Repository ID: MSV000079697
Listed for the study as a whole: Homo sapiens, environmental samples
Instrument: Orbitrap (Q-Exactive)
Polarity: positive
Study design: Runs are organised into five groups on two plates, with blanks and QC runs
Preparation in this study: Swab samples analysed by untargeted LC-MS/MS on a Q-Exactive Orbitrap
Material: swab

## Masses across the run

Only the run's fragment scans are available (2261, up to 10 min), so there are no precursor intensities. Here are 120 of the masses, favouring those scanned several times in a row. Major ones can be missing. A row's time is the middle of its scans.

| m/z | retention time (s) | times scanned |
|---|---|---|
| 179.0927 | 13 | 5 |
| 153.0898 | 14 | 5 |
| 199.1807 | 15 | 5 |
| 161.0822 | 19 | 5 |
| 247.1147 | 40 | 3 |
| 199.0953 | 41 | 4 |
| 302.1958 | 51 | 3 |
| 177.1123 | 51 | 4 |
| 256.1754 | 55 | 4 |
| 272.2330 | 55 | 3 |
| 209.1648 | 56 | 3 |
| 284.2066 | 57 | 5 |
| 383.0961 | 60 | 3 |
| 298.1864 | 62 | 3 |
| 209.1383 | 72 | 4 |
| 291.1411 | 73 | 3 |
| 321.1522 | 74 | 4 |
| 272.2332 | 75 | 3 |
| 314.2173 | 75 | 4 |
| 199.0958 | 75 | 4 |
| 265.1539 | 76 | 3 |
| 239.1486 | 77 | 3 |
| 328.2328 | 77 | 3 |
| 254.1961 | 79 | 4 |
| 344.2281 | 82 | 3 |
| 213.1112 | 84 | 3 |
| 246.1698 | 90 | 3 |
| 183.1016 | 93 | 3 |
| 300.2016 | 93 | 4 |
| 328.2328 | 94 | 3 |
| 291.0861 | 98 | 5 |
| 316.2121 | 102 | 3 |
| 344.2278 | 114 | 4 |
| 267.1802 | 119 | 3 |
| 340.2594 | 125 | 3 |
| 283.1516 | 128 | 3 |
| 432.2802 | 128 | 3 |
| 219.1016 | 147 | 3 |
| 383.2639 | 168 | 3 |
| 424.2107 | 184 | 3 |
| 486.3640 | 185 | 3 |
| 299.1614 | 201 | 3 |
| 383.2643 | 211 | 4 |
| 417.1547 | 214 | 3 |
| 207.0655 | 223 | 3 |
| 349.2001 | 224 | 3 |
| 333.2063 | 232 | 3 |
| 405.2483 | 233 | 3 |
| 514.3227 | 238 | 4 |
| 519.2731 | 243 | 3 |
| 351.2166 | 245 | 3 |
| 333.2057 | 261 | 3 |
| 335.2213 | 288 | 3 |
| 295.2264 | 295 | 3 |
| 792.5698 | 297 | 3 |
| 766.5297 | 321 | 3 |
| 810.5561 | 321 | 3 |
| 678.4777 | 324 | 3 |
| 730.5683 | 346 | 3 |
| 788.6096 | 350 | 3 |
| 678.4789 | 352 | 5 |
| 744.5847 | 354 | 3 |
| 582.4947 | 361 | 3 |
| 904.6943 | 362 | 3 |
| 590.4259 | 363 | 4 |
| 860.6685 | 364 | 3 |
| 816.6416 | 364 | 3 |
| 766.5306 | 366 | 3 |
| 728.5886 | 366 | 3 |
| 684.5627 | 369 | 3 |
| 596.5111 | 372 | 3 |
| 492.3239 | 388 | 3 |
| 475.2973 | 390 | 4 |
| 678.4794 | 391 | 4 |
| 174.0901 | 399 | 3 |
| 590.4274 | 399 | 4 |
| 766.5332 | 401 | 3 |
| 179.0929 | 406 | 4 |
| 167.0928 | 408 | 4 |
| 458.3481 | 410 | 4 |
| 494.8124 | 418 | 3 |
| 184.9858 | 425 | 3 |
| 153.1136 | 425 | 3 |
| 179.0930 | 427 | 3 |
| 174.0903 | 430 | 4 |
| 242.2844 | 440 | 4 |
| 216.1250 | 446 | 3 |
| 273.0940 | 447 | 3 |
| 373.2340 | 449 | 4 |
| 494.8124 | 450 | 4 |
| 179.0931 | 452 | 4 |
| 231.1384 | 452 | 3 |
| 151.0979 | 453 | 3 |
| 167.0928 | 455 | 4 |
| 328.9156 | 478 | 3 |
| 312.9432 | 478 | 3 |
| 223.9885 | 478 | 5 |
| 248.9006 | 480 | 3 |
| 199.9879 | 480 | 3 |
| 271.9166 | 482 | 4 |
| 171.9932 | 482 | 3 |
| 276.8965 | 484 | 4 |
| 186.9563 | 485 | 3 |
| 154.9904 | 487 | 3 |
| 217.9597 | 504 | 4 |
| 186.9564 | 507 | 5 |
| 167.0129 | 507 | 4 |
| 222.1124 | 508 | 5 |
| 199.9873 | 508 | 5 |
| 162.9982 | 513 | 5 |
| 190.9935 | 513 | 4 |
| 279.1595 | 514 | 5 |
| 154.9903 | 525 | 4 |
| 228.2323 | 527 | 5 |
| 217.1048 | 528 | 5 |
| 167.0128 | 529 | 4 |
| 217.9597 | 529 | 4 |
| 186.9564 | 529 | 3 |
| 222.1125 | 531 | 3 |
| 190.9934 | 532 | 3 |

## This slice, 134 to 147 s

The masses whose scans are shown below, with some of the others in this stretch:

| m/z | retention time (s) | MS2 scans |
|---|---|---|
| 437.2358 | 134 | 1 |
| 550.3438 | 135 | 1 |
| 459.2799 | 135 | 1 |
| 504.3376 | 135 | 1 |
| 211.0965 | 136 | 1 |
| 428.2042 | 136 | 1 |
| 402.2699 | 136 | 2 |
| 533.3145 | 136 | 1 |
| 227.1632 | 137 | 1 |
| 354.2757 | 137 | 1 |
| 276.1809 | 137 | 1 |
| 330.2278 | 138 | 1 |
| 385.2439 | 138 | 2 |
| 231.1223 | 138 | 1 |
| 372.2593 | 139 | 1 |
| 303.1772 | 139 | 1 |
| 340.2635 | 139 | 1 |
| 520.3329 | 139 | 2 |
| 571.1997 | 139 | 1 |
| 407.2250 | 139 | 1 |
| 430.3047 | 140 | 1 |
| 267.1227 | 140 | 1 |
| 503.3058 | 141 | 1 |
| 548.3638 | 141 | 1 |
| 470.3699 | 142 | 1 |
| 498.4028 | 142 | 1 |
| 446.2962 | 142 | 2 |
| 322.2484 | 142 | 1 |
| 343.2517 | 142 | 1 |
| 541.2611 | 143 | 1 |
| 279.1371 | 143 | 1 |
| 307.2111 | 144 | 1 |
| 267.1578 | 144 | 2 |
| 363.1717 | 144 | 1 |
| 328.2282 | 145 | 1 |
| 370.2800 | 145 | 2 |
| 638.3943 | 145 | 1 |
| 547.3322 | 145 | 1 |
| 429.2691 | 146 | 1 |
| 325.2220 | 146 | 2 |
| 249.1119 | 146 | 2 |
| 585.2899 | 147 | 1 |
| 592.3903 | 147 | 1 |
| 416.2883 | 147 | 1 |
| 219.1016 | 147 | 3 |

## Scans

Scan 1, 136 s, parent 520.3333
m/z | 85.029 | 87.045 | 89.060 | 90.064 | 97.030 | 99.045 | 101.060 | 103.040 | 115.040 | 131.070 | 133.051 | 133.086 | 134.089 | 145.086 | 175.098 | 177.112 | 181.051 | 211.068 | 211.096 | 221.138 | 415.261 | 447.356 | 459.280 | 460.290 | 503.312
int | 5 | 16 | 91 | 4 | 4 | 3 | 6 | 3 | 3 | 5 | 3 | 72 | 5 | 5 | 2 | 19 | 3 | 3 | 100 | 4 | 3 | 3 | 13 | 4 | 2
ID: Likely undecaethylene glycol, OCCOCCOCCOCCOCCOCCOCCOCCOCCOCCOCCO (C22H46O12, [M+NH4]+). Confidence 0.89. Class: Organooxygen compounds.
Structure candidates for C22H46O12 [M+NH4]+, most likely first: undecaethylene glycol, OCCOCCOCCOCCOCCOCCOCCOCCOCCOCCOCCO: 0.89 | other: 0.11

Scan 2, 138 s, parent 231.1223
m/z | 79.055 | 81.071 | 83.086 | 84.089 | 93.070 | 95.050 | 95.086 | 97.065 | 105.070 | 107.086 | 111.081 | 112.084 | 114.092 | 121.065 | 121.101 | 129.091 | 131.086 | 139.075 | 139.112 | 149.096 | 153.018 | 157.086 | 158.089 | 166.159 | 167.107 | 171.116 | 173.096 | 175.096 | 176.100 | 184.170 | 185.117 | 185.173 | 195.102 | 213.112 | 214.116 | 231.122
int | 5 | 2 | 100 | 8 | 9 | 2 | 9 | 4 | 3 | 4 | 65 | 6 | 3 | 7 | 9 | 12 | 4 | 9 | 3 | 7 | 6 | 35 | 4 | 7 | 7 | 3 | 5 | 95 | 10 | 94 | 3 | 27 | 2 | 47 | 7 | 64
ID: Precursor loses H2O to 213.112. C11H19O5+; most likely C11H18O5 as [M+H]+. No structure assigned. Confidence 0.81.
Structure candidates for C11H18O5 [M+H]+, most likely first: 8-(oxiran-2-ylmethoxy)-8-oxooctanoic acid, O=C(O)CCCCCCC(=O)OCC1CO1: 0.23 | other: 0.77

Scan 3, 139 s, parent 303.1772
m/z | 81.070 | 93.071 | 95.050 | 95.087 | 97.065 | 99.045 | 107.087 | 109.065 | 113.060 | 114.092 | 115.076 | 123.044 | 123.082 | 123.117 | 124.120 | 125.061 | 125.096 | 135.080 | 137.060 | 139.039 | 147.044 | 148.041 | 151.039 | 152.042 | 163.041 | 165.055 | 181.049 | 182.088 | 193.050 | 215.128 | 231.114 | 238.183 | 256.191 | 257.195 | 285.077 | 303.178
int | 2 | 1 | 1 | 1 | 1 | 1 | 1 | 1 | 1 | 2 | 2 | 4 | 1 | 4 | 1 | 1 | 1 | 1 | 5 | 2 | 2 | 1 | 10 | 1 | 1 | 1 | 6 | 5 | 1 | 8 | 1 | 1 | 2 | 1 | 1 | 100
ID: Tentative composition C11H23N6O4+. This scan alone may not settle the call. Confidence 0.77.

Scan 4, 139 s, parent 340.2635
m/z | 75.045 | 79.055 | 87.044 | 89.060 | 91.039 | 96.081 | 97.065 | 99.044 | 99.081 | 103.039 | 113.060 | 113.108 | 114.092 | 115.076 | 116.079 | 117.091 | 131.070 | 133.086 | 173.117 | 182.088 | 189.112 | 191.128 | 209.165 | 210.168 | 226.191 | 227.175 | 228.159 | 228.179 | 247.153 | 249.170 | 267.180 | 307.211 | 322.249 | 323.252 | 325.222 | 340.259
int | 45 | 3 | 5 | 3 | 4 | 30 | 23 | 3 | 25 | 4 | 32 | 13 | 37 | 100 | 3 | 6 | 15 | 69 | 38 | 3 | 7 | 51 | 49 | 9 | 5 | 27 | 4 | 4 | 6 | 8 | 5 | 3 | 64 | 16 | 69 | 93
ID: Fragments with one fitting formula: 115.076 C6H11O2+, 114.092 C6H12NO+, 113.060 C6H9O2+, 96.081 C6H10N+, 75.045 C3H7O2+. No confident formula. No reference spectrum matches.

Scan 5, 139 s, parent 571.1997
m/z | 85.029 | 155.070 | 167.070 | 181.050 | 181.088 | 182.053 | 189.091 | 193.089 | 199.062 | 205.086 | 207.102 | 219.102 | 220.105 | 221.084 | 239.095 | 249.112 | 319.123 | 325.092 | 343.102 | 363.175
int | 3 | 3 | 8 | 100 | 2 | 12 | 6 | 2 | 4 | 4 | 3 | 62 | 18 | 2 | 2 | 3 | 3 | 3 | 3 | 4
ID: C26H35O14+; most likely C26H34O14 as [M+H]+. No structure assigned. Confidence 0.87.

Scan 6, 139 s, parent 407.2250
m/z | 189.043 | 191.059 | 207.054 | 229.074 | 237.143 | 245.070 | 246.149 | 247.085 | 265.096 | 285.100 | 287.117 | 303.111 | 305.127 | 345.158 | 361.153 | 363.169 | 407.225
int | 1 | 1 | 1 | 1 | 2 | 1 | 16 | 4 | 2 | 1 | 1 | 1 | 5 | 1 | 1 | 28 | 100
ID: Composition C17H36NaO9+; not identified further. Another ion of the same compound would help confirm this.

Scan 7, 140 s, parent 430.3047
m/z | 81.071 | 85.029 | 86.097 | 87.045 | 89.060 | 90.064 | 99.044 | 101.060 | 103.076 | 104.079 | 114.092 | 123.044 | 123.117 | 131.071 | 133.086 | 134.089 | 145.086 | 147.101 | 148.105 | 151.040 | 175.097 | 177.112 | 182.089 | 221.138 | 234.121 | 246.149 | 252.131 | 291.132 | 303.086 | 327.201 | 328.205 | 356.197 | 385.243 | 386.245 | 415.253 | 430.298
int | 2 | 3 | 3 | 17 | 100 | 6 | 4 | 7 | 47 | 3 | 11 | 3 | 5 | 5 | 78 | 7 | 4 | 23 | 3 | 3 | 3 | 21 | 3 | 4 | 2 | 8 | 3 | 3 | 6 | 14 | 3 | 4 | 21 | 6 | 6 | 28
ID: Fragments with one fitting formula: 114.092 C6H12NO+, 103.076 C5H11O2+, 101.060 C5H9O2+, 89.060 C4H9O2+, 87.045 C4H7O2+. No confident formula. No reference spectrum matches.

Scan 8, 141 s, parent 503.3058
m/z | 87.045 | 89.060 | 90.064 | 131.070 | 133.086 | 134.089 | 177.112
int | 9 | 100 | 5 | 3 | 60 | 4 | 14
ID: Elutes with scan 1, and together they fit one molecule, C22H46O12, as [M+NH4]+ there and [M+H]+ here. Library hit: undecaethylene glycol; C22H46O12; [M+H]+; OCCOCCOCCOCCOCCOCCOCCOCCOCCOCCOCCO.

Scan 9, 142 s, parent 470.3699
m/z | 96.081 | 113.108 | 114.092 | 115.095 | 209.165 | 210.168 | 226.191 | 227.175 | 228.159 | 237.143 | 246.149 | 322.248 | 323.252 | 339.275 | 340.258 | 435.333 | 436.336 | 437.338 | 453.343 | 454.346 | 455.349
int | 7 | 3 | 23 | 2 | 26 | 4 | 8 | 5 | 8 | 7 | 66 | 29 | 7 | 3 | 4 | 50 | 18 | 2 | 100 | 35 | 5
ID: Precursor loses NH3 to 453.343, H2O + NH3 to 435.333. Tentatively O=C1CCCCCNC(=O)CCCCCNC(=O)CCCCCNC(=O)CCCCCN1 (C24H44N4O4, [M+NH4]+). Confidence 0.59.
Structure candidates for C24H44N4O4 [M+NH4]+, most likely first: O=C1CCCCCNC(=O)CCCCCNC(=O)CCCCCNC(=O)CCCCCN1: 0.59 | other: 0.41

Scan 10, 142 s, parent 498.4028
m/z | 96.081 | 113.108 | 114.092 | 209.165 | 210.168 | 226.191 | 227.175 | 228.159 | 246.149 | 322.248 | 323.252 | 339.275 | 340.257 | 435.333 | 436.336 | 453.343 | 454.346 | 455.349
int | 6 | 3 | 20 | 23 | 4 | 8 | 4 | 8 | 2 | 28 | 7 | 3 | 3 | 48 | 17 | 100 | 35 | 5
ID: Fragments with one fitting formula: 114.092 C6H12NO+, 96.081 C6H10N+. No confident formula. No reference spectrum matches.

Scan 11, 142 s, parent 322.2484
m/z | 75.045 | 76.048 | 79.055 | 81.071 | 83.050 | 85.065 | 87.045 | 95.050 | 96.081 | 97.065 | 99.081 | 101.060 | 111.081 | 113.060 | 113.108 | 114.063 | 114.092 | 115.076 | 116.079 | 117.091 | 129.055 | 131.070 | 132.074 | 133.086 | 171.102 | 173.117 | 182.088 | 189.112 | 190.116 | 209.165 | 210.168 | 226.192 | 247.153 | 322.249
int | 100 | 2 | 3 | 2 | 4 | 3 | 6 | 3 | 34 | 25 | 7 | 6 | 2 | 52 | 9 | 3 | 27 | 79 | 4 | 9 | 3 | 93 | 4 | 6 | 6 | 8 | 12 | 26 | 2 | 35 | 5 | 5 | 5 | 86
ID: Tentative composition C18H32N3O2+. Another ion of the same compound would help confirm this. Confidence 0.55.

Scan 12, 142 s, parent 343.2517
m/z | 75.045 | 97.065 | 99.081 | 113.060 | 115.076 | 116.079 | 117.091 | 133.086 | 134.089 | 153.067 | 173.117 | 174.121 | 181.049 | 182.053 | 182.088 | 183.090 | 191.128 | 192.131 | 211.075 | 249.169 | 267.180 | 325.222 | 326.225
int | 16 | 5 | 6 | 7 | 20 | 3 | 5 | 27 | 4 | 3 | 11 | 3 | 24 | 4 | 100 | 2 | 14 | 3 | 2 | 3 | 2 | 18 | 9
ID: Fragments with one fitting formula: 115.076 C6H11O2+, 113.060 C6H9O2+, 99.081 C6H11O+, 97.065 C6H9O+, 75.045 C3H7O2+. Tentative formulas, best first: C17H35N4OS+, score 0.13. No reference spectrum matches.

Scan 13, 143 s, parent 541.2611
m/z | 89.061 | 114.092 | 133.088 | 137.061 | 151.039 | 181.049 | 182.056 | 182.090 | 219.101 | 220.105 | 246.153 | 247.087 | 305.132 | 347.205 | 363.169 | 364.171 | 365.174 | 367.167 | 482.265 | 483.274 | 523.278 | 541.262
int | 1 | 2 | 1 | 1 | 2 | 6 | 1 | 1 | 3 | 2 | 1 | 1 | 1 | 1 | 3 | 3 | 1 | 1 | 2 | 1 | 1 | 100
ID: Appears at about the same time as scan 1, and together they fit one molecule, C22H46O12, as [M+NH4]+ there and [M+K]+ here. So this ion is probably C22H46KO12+.

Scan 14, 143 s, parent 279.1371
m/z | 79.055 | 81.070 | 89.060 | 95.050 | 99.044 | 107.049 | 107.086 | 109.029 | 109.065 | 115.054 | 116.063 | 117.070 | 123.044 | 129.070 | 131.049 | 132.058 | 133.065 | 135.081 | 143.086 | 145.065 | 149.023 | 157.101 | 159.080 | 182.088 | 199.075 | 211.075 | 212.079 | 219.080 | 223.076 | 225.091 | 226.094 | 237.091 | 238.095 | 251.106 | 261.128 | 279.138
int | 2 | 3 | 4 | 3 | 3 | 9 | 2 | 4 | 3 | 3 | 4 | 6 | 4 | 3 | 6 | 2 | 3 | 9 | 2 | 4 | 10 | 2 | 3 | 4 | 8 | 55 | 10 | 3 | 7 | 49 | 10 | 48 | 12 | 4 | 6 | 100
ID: Precursor loses H2O to 261.128, C3H6 to 237.091, C4H8 to 223.076, C5H8 to 211.075. [M+H]+ of C19H18O2; a weak lead is Oc1ccc2cc1Oc1ccc(cc1)CCC=CC=CC2 or something close to it. Confidence 0.51.
Structure candidates for C19H18O2 [M+H]+, most likely first: Oc1ccc2cc1Oc1ccc(cc1)CCC=CC=CC2: 0.41 | Oc1ccc2cc1-c1cc(ccc1O)CCC=CC=CC2: 0.03 | other: 0.56

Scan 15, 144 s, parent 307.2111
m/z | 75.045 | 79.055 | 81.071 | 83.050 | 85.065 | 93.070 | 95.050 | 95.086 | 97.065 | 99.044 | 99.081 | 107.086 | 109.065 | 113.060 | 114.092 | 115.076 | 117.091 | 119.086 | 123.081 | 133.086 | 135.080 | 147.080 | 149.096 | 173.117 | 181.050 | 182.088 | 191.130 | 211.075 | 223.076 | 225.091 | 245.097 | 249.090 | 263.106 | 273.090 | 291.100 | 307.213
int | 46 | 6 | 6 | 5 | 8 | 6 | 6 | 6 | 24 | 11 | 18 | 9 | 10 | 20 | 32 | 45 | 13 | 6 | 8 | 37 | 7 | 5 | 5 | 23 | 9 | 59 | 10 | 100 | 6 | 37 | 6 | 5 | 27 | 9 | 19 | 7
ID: Tentative composition C15H31O6+. Some main peaks are unassigned, so the spectrum may be mixed.

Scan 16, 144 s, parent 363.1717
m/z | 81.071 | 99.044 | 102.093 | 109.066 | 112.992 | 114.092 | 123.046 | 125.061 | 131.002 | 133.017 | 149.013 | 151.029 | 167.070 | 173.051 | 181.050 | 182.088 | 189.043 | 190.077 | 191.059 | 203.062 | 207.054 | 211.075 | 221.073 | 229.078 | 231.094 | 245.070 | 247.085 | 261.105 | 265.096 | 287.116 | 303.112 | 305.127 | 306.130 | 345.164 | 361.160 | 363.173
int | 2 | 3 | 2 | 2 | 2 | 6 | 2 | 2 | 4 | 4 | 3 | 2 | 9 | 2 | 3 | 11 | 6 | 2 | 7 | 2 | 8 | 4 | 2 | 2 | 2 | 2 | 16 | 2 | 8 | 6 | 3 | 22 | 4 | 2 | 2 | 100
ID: The ion at 182.088 would be the monomer if this is a proton-bound dimer. Fragments with one fitting formula: 114.092 C6H12NO+, 99.044 C5H7O2+. No confident formula. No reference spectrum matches.

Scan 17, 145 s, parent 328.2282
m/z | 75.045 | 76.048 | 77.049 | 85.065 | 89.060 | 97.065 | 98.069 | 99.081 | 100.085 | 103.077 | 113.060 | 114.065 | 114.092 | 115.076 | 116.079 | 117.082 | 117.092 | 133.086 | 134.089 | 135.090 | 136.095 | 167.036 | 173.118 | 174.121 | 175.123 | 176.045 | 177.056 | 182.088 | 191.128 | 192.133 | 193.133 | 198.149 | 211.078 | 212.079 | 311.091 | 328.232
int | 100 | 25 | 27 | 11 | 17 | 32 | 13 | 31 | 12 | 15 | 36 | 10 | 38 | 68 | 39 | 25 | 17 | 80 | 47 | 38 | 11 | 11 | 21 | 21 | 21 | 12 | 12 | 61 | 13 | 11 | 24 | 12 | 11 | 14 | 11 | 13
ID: Tentative composition C21H30NO2+. The call may need more than this one scan. Some main peaks are unassigned, so the spectrum may be mixed.

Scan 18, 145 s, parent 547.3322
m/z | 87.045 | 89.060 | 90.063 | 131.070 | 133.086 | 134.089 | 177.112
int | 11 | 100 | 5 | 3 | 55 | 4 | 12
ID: Likely dodecaethylene glycol, OCCOCCOCCOCCOCCOCCOCCOCCOCCOCCOCCOCCO (C24H50O13, [M+H]+). Confidence 0.84. Class: Organooxygen compounds.
Structure candidates for C24H50O13 [M+H]+, most likely first: dodecaethylene glycol, OCCOCCOCCOCCOCCOCCOCCOCCOCCOCCOCCOCCO: 0.84 | other: 0.16

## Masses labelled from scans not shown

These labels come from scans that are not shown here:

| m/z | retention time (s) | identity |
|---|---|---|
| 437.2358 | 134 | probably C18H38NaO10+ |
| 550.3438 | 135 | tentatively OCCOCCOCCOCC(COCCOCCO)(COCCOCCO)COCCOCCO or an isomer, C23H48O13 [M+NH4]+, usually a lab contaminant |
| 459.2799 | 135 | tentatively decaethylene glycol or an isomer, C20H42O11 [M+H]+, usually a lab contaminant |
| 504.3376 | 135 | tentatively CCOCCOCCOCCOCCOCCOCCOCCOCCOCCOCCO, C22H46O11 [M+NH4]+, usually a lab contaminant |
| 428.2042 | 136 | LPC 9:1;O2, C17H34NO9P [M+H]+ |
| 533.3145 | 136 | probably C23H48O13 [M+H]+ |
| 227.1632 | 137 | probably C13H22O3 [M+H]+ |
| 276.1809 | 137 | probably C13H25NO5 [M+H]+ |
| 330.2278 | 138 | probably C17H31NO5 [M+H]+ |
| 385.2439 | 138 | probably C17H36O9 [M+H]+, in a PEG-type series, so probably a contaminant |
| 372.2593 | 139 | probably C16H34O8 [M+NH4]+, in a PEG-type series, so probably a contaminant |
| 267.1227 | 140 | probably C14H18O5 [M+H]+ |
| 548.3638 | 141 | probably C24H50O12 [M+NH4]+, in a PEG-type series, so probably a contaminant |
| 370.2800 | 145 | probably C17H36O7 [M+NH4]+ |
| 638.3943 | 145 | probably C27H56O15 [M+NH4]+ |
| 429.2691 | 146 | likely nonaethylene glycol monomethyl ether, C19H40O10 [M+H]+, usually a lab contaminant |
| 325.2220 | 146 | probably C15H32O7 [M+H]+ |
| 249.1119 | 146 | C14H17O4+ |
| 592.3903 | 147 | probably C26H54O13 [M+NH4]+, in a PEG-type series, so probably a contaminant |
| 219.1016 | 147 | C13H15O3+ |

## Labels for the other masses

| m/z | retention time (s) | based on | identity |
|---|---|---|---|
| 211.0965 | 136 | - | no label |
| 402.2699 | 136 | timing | probably [M+NH4]+ of the molecule that gives 385.2439 (C17H36O9), in a PEG-type series, so probably a contaminant |
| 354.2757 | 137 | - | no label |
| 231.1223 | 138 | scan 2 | probably C11H18O5 [M+H]+ |
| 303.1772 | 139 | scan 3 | tentatively C11H23N6O4+ |
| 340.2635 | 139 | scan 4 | no label |
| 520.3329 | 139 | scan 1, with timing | probably [M+NH4]+ of the molecule that gives 503.3058 (putatively undecaethylene glycol), usually a lab contaminant |
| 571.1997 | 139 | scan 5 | probably C26H34O14 [M+H]+ |
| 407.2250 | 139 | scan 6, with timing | probably [M+Na]+ of the molecule that gives 385.2439 (C17H36O9), in a PEG-type series, so probably a contaminant |
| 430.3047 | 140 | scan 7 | no label |
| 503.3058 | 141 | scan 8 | putatively undecaethylene glycol, C22H46O12 [M+H]+, usually a lab contaminant |
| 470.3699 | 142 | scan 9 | tentatively O=C1CCCCCNC(=O)CCCCCNC(=O)CCCCCNC(=O)CCCCCN1, C24H44N4O4 [M+NH4]+, usually a lab contaminant |
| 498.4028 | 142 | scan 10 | no label |
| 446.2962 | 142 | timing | probably [M+NH4]+ of the molecule that gives 429.2691 (likely nonaethylene glycol monomethyl ether), usually a lab contaminant |
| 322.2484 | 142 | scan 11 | tentatively C18H32N3O2+ |
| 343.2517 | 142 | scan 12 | no label |
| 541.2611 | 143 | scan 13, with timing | probably [M+K]+ of the molecule that gives 503.3058 (putatively undecaethylene glycol), usually a lab contaminant |
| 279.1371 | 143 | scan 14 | tentatively Oc1ccc2cc1Oc1ccc(cc1)CCC=CC=CC2 or an isomer, C19H18O2 [M+H]+ |
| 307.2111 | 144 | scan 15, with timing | probably [M+H-H2O]+ of the molecule that gives 325.2220 (C15H32O7) |
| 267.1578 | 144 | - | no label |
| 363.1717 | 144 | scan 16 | no label |
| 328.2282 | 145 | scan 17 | tentatively C21H30NO2+ (the spectrum may be mixed) |
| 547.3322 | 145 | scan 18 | likely dodecaethylene glycol, C24H50O13 [M+H]+, usually a lab contaminant |
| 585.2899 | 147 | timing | probably [M+K]+ of the molecule that gives 547.3322 (likely dodecaethylene glycol), usually a lab contaminant |
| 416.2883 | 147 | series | probably an ethoxylated polymer, in a series 44.026 Da apart in neutral mass |

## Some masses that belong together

- At 138 s, 3 masses probably come from one molecule, C17H36O9, in a PEG-type series, so probably a contaminant: 385.2439 [M+H]+, 407.2250 [M+Na]+ and 402.2699 [M+NH4]+.
- At 141 s, 3 masses probably come from one molecule, putatively undecaethylene glycol (C22H46O12), usually a lab contaminant: 503.3058 [M+H]+, 520.3329 [M+NH4]+ and 541.2611 [M+K]+.
- At 145 s, 2 masses probably come from one molecule, likely dodecaethylene glycol (C24H50O13), usually a lab contaminant: 547.3322 [M+H]+ and 585.2899 [M+K]+.
- At 146 s, 2 masses probably come from one molecule, likely nonaethylene glycol monomethyl ether (C19H40O10), usually a lab contaminant: 429.2691 [M+H]+ and 446.2962 [M+NH4]+.
- At 146 s, 2 masses probably come from one molecule, C15H32O7: 325.2220 [M+H]+ and 307.2111 [M+H-H2O]+.